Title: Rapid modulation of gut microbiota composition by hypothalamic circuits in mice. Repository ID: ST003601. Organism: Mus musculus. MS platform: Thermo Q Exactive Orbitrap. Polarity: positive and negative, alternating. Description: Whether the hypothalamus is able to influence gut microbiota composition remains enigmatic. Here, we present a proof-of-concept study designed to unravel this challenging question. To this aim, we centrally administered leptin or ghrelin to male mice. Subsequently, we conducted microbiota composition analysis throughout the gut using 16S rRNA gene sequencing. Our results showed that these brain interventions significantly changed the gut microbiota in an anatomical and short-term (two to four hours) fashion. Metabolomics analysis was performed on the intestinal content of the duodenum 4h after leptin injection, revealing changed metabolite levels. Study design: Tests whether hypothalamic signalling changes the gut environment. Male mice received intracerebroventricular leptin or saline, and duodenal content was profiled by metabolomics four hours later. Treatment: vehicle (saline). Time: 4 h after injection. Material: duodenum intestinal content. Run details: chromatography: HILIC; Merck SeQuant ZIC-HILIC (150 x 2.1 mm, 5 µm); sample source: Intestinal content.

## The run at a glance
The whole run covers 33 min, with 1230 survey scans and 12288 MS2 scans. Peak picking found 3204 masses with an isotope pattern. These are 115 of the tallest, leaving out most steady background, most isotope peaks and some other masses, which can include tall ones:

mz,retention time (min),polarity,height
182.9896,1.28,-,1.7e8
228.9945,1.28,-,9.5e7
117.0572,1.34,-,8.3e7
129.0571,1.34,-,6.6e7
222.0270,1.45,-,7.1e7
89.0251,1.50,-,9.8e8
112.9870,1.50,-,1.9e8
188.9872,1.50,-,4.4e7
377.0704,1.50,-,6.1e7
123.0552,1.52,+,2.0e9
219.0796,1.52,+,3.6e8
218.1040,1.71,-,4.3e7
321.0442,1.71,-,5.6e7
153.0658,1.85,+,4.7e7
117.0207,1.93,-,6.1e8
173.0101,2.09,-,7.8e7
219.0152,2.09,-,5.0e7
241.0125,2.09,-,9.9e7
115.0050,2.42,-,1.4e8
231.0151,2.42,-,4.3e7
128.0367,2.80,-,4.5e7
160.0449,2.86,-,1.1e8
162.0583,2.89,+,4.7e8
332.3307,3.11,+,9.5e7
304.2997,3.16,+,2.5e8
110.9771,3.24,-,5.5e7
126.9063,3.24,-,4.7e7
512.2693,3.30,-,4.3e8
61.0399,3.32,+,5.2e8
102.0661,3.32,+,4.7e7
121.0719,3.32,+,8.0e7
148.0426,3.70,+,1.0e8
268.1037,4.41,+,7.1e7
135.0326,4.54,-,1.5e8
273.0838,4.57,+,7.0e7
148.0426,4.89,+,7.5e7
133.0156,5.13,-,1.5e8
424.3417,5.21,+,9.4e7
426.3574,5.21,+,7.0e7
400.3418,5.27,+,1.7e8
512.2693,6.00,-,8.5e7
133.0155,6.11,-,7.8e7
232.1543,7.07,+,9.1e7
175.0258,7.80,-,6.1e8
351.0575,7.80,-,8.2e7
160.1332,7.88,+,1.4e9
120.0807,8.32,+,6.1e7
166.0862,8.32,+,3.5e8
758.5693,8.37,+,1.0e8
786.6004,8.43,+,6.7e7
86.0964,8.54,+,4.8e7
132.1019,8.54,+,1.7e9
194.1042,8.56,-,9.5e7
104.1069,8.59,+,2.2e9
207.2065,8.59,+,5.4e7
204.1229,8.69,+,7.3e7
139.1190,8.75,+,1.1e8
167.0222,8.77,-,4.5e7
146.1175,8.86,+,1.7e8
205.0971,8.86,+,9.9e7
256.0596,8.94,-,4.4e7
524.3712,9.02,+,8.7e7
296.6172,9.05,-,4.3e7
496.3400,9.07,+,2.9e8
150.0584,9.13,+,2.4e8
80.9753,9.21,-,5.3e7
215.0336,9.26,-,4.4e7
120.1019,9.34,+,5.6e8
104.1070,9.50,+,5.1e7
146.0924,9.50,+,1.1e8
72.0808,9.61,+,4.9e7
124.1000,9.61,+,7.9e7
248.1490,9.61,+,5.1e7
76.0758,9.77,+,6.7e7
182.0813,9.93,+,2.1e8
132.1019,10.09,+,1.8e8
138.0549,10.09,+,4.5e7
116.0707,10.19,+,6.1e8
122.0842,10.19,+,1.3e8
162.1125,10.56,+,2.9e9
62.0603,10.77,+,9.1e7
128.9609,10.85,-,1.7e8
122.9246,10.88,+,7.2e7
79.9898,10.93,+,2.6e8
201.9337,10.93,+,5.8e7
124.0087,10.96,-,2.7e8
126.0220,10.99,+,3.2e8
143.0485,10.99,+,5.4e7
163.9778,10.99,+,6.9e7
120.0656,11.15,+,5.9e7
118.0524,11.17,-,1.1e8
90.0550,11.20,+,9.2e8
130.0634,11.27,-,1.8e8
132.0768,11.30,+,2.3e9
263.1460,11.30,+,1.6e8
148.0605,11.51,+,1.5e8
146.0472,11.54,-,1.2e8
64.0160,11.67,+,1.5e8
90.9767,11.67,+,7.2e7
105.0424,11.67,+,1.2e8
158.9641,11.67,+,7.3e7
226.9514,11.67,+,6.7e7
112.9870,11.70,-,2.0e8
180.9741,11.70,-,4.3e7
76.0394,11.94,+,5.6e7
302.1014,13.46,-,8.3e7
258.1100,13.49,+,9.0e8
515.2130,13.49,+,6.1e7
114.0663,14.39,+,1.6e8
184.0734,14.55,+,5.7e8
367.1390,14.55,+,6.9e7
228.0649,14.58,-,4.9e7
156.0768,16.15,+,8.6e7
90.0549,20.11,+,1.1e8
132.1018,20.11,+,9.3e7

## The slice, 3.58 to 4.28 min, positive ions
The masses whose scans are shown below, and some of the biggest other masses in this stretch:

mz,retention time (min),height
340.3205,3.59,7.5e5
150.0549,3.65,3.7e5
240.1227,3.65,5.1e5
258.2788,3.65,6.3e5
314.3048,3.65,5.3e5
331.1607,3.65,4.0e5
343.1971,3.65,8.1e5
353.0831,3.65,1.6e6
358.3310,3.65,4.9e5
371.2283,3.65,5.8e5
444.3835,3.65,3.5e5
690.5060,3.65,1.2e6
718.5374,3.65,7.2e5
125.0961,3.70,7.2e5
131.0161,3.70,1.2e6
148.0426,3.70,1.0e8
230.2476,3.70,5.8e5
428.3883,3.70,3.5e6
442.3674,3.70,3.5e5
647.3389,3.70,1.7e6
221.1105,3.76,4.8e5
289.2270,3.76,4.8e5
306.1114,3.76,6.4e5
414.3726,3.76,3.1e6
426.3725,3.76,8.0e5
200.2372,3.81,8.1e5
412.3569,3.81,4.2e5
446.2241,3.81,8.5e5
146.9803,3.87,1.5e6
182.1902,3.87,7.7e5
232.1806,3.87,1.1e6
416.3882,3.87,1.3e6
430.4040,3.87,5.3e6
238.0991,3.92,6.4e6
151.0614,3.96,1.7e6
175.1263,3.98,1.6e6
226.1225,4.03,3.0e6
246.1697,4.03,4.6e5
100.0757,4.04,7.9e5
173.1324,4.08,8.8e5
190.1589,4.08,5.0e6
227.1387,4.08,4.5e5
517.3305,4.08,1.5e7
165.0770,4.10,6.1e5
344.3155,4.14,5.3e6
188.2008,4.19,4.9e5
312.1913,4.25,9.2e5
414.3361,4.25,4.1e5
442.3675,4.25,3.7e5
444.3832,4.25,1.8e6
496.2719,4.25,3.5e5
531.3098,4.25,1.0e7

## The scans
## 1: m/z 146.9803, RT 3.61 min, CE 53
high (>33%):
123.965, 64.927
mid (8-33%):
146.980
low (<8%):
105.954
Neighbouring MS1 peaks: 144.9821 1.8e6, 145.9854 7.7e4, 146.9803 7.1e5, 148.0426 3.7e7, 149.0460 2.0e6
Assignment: Likely inorganic or metal-containing ion.

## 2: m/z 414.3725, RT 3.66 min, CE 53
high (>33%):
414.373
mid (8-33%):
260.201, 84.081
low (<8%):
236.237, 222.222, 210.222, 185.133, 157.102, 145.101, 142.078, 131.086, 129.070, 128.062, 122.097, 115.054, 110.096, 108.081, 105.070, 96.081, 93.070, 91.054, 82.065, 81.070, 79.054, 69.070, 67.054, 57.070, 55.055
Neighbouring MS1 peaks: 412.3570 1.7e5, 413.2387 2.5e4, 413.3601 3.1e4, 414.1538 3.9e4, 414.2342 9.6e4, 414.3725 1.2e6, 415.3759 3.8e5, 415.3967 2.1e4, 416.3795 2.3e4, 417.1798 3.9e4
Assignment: Tentative composition C28H48NO+. A better scan would help confirm this.
Peaks: 55.055 C4H7+; 57.070 C4H9+; 67.054 C5H7+; 69.070 C5H9+; 79.054 C6H7+; 81.070 C6H9+; 82.065 C5H8N+; 84.081 C5H10N+; 91.054 C7H7+; 93.070 C7H9+; 96.081 C6H10N+; 105.070 C8H9+; 108.081 C7H10N+; 110.096 C7H12N+; 115.054 C9H7+; 122.097 C8H12N+; 128.062 C10H8+•; 129.070 C10H9+; 131.086 C10H11+; 142.078 C11H10+•; 145.101 C11H13+; 157.102 C12H13+; 185.133 C14H17+; 210.222 C14H28N+; 222.222 C15H28N+ loss of C13H20O; 236.237 C16H30N+ loss of C12H18O; 260.201 C17H26NO+ loss of C11H22; 414.373 C28H48NO+ precursor

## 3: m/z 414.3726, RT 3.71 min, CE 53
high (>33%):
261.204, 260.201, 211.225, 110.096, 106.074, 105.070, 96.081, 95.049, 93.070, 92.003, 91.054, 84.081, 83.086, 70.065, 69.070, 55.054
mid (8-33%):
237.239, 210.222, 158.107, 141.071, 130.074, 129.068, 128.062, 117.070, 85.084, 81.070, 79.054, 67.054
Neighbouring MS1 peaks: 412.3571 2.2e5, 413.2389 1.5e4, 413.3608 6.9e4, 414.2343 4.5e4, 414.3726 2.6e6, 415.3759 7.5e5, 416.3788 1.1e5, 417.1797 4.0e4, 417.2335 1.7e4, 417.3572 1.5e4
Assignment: Tentative composition C28H48NO+. A better scan would help confirm this.
Peaks: 55.054 C4H7+; 67.054 C5H7+; 69.070 C5H9+; 70.065 C4H8N+; 79.054 C6H7+; 81.070 C6H9+; 83.086 C6H11+; 84.081 C5H10N+; 91.054 C7H7+; 93.070 C7H9+; 95.049 C6H7O+; 96.081 C6H10N+; 105.070 C8H9+; 110.096 C7H12N+; 117.070 C9H9+; 128.062 C10H8+•; 141.071 C11H9+; 210.222 C14H28N+; 260.201 C17H26NO+ loss of C11H22

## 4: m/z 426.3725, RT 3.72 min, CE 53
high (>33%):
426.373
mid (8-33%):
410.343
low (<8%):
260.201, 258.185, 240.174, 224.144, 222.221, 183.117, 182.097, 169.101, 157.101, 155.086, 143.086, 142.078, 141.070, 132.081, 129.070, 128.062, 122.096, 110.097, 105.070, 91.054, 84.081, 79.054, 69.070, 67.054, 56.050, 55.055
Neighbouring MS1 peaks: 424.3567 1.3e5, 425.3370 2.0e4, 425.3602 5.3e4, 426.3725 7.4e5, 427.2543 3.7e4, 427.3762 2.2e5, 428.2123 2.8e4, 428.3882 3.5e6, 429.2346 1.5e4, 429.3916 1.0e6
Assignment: Ion C29H48NO+; neutral C29H47NO, RDBE 7; structure open.
Peaks: 55.055 C4H7+; 56.050 C3H6N+; 67.054 C5H7+; 69.070 C5H9+; 79.054 C6H7+; 84.081 C5H10N+; 91.054 C7H7+; 105.070 C8H9+; 110.097 C7H12N+; 122.096 C8H12N+; 128.062 C10H8+•; 129.070 C10H9+; 132.081 C9H10N+; 141.070 C11H9+; 142.078 C11H10+•; 143.086 C11H11+; 155.086 C12H11+; 157.101 C12H13+; 169.101 C13H13+; 182.097 C13H12N+; 183.117 C14H15+; 222.221 C15H28N+; 224.144 C16H18N+; 240.174 C17H22N+ loss of C12H26O; 258.185 C17H24NO+ loss of C12H24; 260.201 C17H26NO+ loss of C12H22; 410.343 C28H44NO+ loss of CH4; 426.373 C29H48NO+ precursor

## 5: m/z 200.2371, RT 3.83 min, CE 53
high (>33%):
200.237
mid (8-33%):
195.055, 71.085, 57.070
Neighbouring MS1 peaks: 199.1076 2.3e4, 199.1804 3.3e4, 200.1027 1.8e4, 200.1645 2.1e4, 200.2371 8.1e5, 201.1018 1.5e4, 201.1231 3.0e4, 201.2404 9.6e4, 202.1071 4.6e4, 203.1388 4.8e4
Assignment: Ion formula C13H30N+; adduct and structure open. Likely class: Organonitrogen compounds.
Peaks: 57.070 C4H9+ loss of C9H21N; 71.085 C5H11+ loss of C8H19N; 200.237 C13H30N+ precursor

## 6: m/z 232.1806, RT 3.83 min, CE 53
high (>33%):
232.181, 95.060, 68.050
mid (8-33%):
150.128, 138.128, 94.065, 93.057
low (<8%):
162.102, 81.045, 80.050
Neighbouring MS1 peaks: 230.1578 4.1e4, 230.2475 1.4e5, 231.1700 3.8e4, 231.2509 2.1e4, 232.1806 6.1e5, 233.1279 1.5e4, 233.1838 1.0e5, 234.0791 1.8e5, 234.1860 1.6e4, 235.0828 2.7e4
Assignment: C14H22N3+; most likely C14H21N3 as [M+H]+. No structure assigned.
Peaks: 68.050 C4H6N+ loss of C10H16N2; 80.050 C5H6N+ loss of C9H16N2; 81.045 C4H5N2+ loss of C10H17N; 93.057 C6H7N+•; 94.065 C6H8N+ loss of C8H14N2; 95.060 C5H7N2+ loss of C9H15N; 138.128 C9H16N+ loss of C5H6N2; 150.128 C10H16N+ loss of C4H6N2; 162.102 C9H12N3+ loss of C5H10; 232.181 C14H22N3+ precursor

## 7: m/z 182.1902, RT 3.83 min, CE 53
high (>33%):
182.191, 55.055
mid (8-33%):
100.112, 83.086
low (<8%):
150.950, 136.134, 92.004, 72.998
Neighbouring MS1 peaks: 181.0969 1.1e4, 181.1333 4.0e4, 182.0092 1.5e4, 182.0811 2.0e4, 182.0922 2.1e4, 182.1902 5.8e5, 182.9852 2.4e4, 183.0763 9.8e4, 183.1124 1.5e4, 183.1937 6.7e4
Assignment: Ion formula C12H24N+; adduct and structure open. Likely class: Organonitrogen compounds.
Peaks: 55.055 C4H7+ loss of C8H17N; 83.086 C6H11+ loss of C6H13N; 100.112 C6H14N+ loss of C6H10; 182.191 C12H24N+ precursor

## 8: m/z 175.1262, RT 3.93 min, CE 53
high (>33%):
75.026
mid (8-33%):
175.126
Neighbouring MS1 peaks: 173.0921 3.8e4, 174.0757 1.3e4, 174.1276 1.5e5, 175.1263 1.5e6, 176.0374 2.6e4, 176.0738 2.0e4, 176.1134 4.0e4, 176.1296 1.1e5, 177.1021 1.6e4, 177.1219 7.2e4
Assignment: C8H19N2S+; most likely C8H18N2S as [M+H]+. No structure assigned.
Peaks: 75.026 C3H7S+ loss of C5H12N2; 175.126 C8H19N2S+ precursor

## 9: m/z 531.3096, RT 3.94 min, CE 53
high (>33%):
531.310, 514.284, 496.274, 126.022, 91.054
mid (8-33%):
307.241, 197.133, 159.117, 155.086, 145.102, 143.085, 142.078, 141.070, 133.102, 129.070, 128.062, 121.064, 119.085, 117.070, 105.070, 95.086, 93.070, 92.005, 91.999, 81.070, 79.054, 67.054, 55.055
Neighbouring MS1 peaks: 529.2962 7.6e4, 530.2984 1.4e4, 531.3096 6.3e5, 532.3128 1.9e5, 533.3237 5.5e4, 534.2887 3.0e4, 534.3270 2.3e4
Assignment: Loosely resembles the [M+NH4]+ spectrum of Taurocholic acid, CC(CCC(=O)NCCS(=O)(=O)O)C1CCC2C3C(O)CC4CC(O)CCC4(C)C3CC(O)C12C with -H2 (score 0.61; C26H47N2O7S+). Candidate ion formulas, none certain: C26H47N2O7S+, score 0.89. Top candidate: [M+NH4]+ of C26H43NO7S. Under C26H47N2O7S+: fragments: 514.284 C26H44NO7S+, 496.274 C26H42NO6S+, 197.133 C15H17+, 159.117 C12H15+, 155.086 C12H11+, 145.102 C11H13+, 143.085 C11H11+, 141.070 C11H9+, 133.102 C10H13+, 129.070 C10H9+, 126.022 C2H8NO3S+, 121.064 C8H9O+, 119.085 C9H11+, 117.070 C9H9+, 105.070 C8H9+, 95.086 C7H11+, 93.070 C7H9+, 91.054 C7H7+, 81.070 C6H9+, 79.054 C6H7+, 67.054 C5H7+, 55.055 C4H7+. Neutral losses: NH3 to 514.284, H2O + NH3 to 496.274.

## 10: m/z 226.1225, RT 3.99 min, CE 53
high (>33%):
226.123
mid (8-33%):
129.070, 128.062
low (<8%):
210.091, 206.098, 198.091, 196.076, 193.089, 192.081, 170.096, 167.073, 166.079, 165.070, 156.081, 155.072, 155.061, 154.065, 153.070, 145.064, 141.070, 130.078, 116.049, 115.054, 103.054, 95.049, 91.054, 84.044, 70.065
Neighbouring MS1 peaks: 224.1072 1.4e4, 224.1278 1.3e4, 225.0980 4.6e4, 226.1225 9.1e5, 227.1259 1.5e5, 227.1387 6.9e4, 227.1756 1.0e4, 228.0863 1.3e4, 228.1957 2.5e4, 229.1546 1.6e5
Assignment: C15H16NO+; most likely C15H15NO as [M+H]+. No structure assigned.
Peaks: 70.065 C4H8N+ loss of C11H8O; 84.044 C4H6NO+ loss of C11H10; 91.054 C7H7+ loss of C8H9NO; 95.049 C6H7O+ loss of C9H9N; 103.054 C8H7+ loss of C7H9NO; 115.054 C9H7+ loss of C6H9NO; 116.049 C8H6N+ loss of C7H10O; 128.062 C10H8+•; 129.070 C10H9+ loss of C5H7NO; 141.070 C11H9+ loss of C4H7NO; 145.064 C10H9O+ loss of C5H7N; 153.070 C12H9+ loss of C3H7NO; 154.065 C11H8N+ loss of C4H8O; 156.081 C11H10N+ loss of C4H6O; 165.070 C13H9+ loss of C2H7NO; 170.096 C12H12N+ loss of C3H4O; 192.081 C14H10N+; 193.089 C14H11N+•; 196.076 C13H10NO+ loss of C2H6; 198.091 C13H12NO+ loss of C2H4; 210.091 C14H12NO+ loss of CH4; 226.123 C15H16NO+ precursor

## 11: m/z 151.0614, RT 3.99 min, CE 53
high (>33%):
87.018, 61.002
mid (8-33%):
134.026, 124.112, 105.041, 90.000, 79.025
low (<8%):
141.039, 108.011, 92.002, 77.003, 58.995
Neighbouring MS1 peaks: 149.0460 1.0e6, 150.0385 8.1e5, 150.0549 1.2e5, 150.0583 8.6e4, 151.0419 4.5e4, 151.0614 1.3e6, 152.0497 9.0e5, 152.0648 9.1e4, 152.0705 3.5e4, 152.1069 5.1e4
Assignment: Ion formula C6H7N4O+; adduct and structure open. A better scan would help confirm this. Much of the strong signal is not assigned to this ion.

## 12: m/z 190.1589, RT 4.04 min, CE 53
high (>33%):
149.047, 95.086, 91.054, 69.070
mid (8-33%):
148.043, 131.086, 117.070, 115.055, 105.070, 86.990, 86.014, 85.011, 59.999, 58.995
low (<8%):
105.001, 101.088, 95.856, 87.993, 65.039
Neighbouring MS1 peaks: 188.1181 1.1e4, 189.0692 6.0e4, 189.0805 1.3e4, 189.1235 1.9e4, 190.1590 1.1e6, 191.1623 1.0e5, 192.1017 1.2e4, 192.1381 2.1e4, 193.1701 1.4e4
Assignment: Ion formula C13H20N+; adduct and structure open. This ion alone may not settle the call.
Peaks: 65.039 C5H5+ loss of C8H15N; 69.070 C5H9+ loss of C8H11N; 91.054 C7H7+ loss of C6H13N; 95.086 C7H11+ loss of C6H9N; 105.070 C8H9+ loss of C5H11N; 117.070 C9H9+ loss of C4H11N; 131.086 C10H11+ loss of C3H9N

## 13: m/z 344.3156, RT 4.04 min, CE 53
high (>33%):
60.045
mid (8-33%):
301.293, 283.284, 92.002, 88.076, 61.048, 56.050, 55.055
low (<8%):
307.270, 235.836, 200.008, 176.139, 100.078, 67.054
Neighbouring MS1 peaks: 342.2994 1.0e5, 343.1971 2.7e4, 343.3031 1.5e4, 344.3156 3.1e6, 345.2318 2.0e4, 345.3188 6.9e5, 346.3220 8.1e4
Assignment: C20H42NO3+; most likely C20H41NO3 as [M+H]+. No structure assigned.
Peaks: 55.055 C4H7+; 56.050 C3H6N+; 60.045 C2H6NO+; 67.054 C5H7+; 88.076 C4H10NO+

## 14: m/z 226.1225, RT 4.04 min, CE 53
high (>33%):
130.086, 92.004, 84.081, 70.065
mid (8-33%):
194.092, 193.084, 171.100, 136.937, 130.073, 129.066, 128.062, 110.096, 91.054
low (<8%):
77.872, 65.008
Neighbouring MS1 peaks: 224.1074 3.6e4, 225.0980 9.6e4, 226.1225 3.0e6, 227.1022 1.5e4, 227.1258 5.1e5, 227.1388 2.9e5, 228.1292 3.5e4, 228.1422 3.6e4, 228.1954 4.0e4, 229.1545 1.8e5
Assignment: Ion formula C15H16NO+; adduct and structure open. A better scan would help confirm this. Much of the strong signal is not assigned to this ion.

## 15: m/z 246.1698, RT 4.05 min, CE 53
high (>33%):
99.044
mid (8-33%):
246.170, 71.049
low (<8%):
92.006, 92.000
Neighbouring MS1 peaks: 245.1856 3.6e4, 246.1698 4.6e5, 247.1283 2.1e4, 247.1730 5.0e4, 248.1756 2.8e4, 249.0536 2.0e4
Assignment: Ion formula C12H24NO4+; adduct and structure open.
Peaks: 71.049 C4H7O+ loss of C8H17NO3; 99.044 C5H7O2+ loss of C7H17NO2; 246.170 C12H24NO4+ precursor

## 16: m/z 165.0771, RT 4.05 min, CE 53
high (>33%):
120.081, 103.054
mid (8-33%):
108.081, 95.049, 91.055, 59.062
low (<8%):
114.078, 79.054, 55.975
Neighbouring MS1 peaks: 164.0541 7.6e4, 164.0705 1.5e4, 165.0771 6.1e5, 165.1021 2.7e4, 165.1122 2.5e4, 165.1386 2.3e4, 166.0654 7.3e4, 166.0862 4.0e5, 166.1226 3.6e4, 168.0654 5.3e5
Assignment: Ion formula C7H9N4O+; adduct and structure open. A better scan would help confirm this. Much of the strong signal is not assigned to this ion.

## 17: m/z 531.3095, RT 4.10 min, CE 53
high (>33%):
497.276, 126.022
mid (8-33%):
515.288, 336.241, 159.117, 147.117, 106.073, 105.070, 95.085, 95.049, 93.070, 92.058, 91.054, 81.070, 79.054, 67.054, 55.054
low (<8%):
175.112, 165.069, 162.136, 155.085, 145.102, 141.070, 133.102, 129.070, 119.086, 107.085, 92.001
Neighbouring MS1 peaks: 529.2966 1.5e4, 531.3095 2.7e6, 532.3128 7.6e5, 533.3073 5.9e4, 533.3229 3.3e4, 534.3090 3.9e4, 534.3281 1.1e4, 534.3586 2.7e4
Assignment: Small ions: 159.117 C12H15+, 147.117 C11H15+, 145.102 C11H13+, 141.070 C11H9+, 133.102 C10H13+, 129.070 C10H9+, 119.086 C9H11+, 107.085 C8H11+, 105.070 C8H9+, 95.085 C7H11+, 95.049 C6H7O+, 93.070 C7H9+, 91.054 C7H7+, 81.070 C6H9+, 79.054 C6H7+, 67.054 C5H7+, 55.054 C4H7+. Commonly read as 91.054 (benzyl or tropylium), though other structures fit.

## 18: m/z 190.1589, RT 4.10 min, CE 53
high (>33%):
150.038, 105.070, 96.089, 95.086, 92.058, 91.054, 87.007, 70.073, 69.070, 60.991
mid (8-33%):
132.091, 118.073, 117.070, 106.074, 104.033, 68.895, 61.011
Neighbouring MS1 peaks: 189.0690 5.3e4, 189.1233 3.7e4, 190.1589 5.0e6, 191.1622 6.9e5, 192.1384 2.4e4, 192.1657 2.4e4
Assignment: Ion formula C13H20N+; adduct and structure open. A better scan would help confirm this. Much of the strong signal is not assigned to this ion.

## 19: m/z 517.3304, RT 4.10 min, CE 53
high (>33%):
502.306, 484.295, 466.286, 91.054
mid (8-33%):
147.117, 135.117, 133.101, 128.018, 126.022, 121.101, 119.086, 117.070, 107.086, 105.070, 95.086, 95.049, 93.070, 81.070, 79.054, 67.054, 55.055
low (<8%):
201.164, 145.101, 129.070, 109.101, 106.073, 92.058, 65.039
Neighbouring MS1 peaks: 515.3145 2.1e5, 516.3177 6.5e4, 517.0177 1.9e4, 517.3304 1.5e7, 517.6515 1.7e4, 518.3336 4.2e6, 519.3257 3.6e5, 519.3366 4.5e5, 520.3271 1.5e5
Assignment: Tentative composition C26H49N2O6S+.
Peaks: 55.055 C4H7+; 65.039 C5H5+; 67.054 C5H7+; 79.054 C6H7+; 81.070 C6H9+; 91.054 C7H7+; 93.070 C7H9+; 95.049 C6H7O+; 95.086 C7H11+; 105.070 C8H9+; 107.086 C8H11+; 109.101 C8H13+; 117.070 C9H9+; 119.086 C9H11+; 121.101 C9H13+; 126.022 C2H8NO3S+; 129.070 C10H9+; 133.101 C10H13+; 135.117 C10H15+; 145.101 C11H13+; 147.117 C11H15+; 201.164 C15H21+; 466.286 C25H42N2O4S+•

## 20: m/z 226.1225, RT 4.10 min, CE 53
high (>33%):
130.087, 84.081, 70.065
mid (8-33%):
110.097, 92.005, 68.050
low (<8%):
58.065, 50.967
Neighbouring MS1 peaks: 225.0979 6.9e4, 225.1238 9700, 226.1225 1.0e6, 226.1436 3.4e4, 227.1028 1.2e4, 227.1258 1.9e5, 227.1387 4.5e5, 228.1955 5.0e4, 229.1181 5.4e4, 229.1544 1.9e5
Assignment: C15H16NO+; most likely C15H15NO as [M+H]+. No structure assigned. A better scan would help confirm this.
Peaks: 58.065 C3H8N+ loss of C12H8O; 68.050 C4H6N+ loss of C11H10O; 70.065 C4H8N+ loss of C11H8O; 84.081 C5H10N+ loss of C10H6O; 110.097 C7H12N+ loss of C8H4O

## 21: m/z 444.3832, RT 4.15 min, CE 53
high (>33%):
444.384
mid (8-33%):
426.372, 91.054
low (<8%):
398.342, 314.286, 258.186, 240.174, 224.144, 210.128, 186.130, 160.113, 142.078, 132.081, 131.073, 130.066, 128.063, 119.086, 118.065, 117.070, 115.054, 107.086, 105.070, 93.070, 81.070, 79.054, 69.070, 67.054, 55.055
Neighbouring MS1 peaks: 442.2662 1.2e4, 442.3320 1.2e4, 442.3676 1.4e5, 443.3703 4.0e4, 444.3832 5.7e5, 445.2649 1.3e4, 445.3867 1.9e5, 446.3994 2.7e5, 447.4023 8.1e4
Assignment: Tentative composition C29H50NO2+.
Peaks: 55.055 C4H7+; 67.054 C5H7+; 69.070 C5H9+; 79.054 C6H7+; 81.070 C6H9+; 91.054 C7H7+; 93.070 C7H9+; 105.070 C8H9+; 107.086 C8H11+; 115.054 C9H7+; 117.070 C9H9+; 118.065 C8H8N+; 119.086 C9H11+; 128.063 C10H8+•; 130.066 C9H8N+; 131.073 C9H9N+•; 132.081 C9H10N+; 142.078 C11H10+•; 160.113 C11H14N+; 210.128 C15H16N+; 224.144 C16H18N+; 258.186 C17H24NO+ loss of C12H26O; 398.342 C27H44NO+ loss of C2H6O; 426.372 C29H48NO+ loss of H2O; 444.384 C29H50NO2+ precursor

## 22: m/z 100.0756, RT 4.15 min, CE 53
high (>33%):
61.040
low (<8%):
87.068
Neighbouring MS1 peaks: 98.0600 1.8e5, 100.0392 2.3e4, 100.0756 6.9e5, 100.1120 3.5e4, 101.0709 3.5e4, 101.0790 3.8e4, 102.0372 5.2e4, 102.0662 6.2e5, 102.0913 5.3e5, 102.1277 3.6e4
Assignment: Ion formula C5H10NO+; adduct and structure open. Much of the strong signal is not assigned to this ion.

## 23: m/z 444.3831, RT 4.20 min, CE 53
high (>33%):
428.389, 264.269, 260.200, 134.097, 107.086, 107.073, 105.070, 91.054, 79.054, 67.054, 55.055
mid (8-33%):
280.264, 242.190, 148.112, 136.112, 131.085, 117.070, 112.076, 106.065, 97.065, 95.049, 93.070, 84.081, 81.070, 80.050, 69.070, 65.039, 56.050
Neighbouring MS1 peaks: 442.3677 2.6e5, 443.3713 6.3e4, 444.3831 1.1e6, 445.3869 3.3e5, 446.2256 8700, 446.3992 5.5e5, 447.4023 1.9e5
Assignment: Tentative composition C29H50NO2+. A better scan would help confirm this.
Peaks: 55.055 C4H7+; 56.050 C3H6N+; 65.039 C5H5+; 67.054 C5H7+; 69.070 C5H9+; 79.054 C6H7+; 80.050 C5H6N+; 81.070 C6H9+; 84.081 C5H10N+; 91.054 C7H7+; 93.070 C7H9+; 95.049 C6H7O+; 97.065 C6H9O+; 105.070 C8H9+; 106.065 C7H8N+; 107.073 C7H9N+•; 107.086 C8H11+; 112.076 C6H10NO+; 117.070 C9H9+; 131.085 C10H11+; 134.097 C9H12N+; 136.112 C9H14N+; 148.112 C10H14N+; 242.190 C17H24N+; 260.200 C17H26NO+ loss of C12H24O; 264.269 C18H34N+ loss of C11H16O2; 280.264 C18H34NO+ loss of C11H16O

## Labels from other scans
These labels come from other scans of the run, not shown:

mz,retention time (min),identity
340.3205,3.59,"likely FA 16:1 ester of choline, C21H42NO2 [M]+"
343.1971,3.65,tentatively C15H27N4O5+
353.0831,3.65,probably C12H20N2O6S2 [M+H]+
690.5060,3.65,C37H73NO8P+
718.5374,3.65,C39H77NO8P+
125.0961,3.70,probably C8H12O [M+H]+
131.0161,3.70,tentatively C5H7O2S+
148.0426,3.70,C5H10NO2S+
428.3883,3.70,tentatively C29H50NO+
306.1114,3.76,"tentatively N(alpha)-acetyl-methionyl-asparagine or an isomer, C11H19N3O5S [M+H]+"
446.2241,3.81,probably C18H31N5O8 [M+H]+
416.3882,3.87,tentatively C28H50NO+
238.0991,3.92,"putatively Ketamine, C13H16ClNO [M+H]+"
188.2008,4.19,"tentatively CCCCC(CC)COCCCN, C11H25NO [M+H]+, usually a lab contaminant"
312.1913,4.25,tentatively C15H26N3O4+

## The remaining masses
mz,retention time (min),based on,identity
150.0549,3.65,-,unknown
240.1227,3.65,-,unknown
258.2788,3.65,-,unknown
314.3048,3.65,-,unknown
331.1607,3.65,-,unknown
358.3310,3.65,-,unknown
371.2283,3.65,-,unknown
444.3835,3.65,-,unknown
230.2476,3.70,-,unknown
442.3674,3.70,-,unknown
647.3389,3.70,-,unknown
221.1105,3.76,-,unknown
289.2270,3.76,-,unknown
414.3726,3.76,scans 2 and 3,tentatively C28H48NO+
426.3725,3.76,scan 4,C29H48NO+
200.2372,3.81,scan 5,C13H30N+
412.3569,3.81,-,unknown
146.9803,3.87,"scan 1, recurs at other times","probably an inorganic or metal-containing ion (perhaps background, or a peak's tail)"
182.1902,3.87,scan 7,C12H24N+
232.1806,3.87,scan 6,probably C14H21N3 [M+H]+
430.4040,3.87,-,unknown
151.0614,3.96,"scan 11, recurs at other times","probably C6H7N4O+ (the spectrum may be mixed) (perhaps background, or a peak's tail)"
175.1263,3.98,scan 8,probably C8H18N2S [M+H]+
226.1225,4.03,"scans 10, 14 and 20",probably C15H15NO [M+H]+
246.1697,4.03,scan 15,C12H24NO4+
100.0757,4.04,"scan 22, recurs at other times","probably C5H10NO+ (the spectrum may be mixed) (perhaps background, or a peak's tail)"
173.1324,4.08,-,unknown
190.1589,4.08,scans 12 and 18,probably C13H20N+
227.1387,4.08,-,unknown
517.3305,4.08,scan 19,tentatively C26H49N2O6S+
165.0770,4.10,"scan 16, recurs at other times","probably C7H9N4O+ (the spectrum may be mixed) (perhaps background, or a peak's tail)"
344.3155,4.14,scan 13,probably C20H41NO3 [M+H]+
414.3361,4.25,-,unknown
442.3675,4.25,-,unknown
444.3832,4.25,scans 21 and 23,tentatively C29H50NO2+
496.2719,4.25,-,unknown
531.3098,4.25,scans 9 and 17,unknown